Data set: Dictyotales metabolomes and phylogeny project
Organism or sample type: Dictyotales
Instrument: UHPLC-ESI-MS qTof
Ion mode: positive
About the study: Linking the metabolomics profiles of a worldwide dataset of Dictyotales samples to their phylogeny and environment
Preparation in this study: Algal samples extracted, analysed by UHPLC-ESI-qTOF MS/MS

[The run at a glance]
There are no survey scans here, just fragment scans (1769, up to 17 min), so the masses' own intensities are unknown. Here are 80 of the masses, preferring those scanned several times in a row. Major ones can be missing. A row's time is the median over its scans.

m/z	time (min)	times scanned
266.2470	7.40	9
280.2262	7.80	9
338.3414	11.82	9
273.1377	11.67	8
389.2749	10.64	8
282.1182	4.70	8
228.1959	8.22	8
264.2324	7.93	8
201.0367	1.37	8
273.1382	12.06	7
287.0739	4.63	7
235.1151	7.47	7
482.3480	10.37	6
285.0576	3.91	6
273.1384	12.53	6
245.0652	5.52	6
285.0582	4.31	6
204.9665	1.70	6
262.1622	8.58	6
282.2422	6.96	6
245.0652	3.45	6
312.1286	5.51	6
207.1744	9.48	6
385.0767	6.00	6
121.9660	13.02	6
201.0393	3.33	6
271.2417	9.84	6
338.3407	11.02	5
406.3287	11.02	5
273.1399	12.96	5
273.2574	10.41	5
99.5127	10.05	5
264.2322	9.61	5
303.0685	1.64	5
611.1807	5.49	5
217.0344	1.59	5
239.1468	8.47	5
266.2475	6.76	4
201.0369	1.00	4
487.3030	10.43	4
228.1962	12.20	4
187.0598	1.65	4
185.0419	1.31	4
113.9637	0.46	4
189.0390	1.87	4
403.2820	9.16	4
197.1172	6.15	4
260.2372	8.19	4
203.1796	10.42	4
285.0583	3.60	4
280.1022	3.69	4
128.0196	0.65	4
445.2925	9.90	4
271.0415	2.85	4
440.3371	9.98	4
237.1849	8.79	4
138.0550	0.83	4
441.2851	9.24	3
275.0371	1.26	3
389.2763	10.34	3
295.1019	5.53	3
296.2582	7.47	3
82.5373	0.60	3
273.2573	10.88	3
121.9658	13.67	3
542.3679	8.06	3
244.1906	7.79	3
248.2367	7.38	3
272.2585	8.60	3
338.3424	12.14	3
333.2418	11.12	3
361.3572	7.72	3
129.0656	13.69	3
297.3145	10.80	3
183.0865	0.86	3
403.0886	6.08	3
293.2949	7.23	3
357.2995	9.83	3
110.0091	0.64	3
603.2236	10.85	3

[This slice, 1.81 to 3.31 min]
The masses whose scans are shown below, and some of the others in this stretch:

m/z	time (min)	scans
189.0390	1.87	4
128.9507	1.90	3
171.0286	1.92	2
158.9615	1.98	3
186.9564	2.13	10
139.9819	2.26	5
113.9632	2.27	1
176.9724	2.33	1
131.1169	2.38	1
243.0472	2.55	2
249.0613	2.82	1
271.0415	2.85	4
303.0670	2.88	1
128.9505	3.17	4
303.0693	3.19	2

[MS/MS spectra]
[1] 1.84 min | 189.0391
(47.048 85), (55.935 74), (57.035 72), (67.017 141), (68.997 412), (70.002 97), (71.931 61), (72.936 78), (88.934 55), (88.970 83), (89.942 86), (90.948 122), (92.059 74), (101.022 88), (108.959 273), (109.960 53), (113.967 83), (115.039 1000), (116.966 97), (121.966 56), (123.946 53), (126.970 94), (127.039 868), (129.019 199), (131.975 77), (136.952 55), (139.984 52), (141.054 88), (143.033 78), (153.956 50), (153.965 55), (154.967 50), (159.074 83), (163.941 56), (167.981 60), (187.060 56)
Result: Likely formula C7H8O6 ([M+H]+, ion C7H9O6+).
Peaks:
  m/z 67.017 C4H3O+
  m/z 68.997 C3HO2+
  m/z 115.039 C5H7O3+ (C2H2O3 lost)
  m/z 127.039 C6H7O3+ (CH2O3 lost)
  m/z 129.019 C5H5O4+ (C2H4O2 lost)
  m/z 143.033 C6H7O4+ (CH2O2 lost)

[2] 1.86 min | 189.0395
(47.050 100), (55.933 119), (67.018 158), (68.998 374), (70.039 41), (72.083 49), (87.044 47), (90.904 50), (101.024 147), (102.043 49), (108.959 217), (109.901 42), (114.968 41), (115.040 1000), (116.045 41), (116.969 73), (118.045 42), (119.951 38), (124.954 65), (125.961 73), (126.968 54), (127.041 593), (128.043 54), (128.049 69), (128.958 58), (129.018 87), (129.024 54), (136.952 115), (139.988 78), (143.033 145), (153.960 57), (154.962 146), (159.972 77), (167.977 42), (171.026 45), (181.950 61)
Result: The ion is C7H9O6+. This scan alone may not settle the call.

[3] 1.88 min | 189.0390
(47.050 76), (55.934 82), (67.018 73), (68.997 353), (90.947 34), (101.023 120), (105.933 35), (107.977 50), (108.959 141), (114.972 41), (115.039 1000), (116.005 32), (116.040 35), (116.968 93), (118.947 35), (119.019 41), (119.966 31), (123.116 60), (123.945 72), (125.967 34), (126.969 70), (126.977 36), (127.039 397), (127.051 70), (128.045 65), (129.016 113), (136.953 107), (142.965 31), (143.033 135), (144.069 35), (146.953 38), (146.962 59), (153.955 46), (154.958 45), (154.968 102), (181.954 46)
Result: Likely formula C7H8O6 ([M+H]+, ion C7H9O6+).
Peaks:
  m/z 67.018 C4H3O+
  m/z 68.997 C3HO2+
  m/z 101.023 C4H5O3+ (C3H4O3 lost)
  m/z 115.039 C5H7O3+ (C2H2O3 lost)
  m/z 127.039 C6H7O3+ (CH2O3 lost)
  m/z 143.033 C6H7O4+ (CH2O2 lost)

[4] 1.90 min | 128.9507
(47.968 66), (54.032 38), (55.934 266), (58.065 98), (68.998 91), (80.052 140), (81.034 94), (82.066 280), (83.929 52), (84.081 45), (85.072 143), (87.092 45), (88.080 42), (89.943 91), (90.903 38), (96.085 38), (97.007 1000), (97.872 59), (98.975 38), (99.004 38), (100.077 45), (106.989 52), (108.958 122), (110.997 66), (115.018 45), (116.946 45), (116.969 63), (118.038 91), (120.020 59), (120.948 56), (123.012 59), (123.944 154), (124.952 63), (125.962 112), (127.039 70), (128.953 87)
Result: Tentative composition C2H3Cl2O2+. This scan alone may not settle the call. Much of the strong signal is not assigned to this ion.

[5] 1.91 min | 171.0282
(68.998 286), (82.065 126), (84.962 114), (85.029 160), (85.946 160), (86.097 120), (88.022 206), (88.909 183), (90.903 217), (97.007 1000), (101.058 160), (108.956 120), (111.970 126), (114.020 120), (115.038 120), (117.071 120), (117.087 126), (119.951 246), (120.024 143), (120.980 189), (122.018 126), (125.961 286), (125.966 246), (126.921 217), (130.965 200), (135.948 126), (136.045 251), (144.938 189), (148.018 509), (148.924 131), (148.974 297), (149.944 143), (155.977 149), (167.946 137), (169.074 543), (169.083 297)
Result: Precursor loses C3H2O3 to 85.029. Small ions: 85.029 C4H5O2+.

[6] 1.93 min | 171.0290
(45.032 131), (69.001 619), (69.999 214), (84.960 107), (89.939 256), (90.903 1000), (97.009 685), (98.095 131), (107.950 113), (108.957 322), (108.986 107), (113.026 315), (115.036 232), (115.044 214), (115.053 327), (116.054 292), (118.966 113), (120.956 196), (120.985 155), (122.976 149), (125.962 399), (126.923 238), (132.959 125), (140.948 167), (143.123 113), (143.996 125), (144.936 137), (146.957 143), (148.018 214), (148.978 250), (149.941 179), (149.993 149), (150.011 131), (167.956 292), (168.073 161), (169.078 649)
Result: Tentative composition C7H7O5+. Another ion of the same compound would help confirm this. Much of the strong signal is not assigned to this ion.

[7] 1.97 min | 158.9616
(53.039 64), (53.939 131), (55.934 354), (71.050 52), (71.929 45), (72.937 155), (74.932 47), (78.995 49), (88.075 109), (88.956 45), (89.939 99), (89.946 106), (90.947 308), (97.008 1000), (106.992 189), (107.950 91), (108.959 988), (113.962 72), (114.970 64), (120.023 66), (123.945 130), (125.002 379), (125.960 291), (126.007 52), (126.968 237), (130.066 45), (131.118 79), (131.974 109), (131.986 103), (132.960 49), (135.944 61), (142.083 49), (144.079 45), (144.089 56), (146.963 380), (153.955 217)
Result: Likely salt cluster ion.

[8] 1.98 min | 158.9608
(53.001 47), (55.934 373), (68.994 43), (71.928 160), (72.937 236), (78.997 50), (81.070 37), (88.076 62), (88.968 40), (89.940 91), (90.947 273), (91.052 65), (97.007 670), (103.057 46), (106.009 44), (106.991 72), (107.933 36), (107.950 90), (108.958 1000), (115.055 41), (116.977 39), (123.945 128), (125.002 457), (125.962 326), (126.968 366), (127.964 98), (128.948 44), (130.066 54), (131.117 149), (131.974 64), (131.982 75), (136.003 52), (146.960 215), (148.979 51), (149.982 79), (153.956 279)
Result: Likely inorganic or metal-containing ion.

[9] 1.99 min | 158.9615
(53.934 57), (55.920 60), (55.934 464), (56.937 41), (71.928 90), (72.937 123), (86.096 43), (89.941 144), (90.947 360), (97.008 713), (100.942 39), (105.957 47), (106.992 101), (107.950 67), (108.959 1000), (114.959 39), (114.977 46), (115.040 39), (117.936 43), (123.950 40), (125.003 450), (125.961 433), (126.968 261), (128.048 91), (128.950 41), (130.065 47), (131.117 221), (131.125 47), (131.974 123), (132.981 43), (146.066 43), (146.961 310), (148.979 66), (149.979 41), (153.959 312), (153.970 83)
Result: Likely salt cluster ion.

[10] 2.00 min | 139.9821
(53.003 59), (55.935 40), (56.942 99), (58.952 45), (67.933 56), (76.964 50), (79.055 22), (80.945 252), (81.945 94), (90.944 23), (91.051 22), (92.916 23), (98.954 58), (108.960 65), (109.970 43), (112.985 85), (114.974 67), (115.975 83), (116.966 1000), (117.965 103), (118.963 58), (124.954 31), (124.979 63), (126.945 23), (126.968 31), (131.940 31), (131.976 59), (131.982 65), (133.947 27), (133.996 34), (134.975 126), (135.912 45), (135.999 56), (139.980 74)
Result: Likely inorganic or metal-containing ion.

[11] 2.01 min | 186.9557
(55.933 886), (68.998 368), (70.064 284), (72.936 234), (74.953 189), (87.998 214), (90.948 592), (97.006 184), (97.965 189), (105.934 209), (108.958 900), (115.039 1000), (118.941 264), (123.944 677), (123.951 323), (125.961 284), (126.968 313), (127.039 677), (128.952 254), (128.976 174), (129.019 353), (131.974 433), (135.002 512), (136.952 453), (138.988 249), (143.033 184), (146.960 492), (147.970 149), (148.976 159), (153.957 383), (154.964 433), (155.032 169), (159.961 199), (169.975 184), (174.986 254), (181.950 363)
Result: Likely inorganic or metal-containing ion.

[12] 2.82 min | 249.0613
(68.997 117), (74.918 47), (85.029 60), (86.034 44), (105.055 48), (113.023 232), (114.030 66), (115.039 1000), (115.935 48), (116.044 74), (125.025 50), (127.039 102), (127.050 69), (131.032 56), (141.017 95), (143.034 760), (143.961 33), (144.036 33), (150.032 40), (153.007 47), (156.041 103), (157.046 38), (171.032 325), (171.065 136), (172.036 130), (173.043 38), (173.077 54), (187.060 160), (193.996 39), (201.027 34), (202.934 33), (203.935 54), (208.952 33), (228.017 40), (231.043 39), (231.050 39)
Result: Candidate ion formulas, none certain: C10H9N4O4+ 0.63. If right, neutral C10H8N4O4, [M+H]+. Assuming C10H9N4O4+: assigned product ions: 187.060 C9H7N4O+, 143.034 C6H7O4+, 141.017 C6H5O4+, 127.039 C6H7O3+, 114.030 C3H4N3O2+, 113.023 C5H5O3+, 85.029 C4H5O2+, 68.997 C3HO2+.

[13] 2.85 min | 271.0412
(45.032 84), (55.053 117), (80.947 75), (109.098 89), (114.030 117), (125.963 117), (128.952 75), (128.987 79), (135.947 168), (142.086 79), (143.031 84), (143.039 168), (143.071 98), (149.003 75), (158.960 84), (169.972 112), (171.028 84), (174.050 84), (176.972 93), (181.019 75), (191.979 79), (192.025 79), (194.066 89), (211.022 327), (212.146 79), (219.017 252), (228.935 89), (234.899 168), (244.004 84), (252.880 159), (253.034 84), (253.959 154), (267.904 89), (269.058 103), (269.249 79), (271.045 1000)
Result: Small ions: 55.053 C4H7+.

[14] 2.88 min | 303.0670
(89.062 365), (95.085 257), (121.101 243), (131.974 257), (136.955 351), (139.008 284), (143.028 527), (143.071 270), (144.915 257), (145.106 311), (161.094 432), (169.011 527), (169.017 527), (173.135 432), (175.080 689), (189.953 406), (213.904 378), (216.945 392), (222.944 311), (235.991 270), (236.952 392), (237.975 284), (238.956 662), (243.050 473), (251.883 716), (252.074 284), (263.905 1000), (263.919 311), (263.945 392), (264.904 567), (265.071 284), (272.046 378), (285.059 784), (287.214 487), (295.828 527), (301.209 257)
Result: Small ions: 143.071 C7H11O3+, 95.085 C7H11+.

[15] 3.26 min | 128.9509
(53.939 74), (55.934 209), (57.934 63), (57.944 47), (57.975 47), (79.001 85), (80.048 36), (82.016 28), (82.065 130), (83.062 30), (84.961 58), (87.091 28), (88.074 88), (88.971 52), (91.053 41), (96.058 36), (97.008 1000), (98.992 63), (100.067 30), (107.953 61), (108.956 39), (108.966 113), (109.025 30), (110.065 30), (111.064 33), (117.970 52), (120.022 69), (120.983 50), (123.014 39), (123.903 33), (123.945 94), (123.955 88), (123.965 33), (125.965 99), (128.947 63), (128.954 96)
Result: Tentative composition C2H3Cl2O2+. This scan alone may not settle the call. Much of the strong signal is not assigned to this ion.

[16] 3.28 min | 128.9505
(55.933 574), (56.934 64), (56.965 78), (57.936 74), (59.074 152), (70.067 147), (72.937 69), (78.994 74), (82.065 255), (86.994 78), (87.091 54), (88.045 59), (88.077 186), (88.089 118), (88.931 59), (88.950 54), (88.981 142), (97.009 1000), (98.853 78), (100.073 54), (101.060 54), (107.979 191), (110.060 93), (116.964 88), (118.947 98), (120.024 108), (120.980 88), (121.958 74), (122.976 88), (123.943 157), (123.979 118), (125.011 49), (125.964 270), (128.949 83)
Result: Tentative composition C2H3Cl2O2+. This scan alone may not settle the call. Much of the strong signal is not assigned to this ion.

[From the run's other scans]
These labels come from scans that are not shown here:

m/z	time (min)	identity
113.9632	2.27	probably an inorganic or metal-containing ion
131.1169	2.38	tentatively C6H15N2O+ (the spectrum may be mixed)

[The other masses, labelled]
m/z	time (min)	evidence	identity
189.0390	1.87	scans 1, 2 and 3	probably C7H8O6 [M+H]+
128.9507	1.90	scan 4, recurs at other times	tentatively C2H3Cl2O2+ (the spectrum may be mixed) (perhaps background, or a peak's tail)
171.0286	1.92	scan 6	tentatively C7H7O5+ (the spectrum may be mixed)
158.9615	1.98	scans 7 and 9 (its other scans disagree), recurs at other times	probably a salt cluster ion (perhaps background, or a peak's tail)
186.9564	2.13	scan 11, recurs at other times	probably an inorganic or metal-containing ion (perhaps background, or a peak's tail)
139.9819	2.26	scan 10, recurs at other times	probably an inorganic or metal-containing ion (perhaps background, or a peak's tail)
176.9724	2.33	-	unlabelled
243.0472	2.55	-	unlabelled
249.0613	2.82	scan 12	unlabelled
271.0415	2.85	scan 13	unlabelled
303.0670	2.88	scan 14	unlabelled
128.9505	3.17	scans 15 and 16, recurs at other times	tentatively C2H3Cl2O2+ (the spectrum may be mixed) (perhaps background, or a peak's tail)
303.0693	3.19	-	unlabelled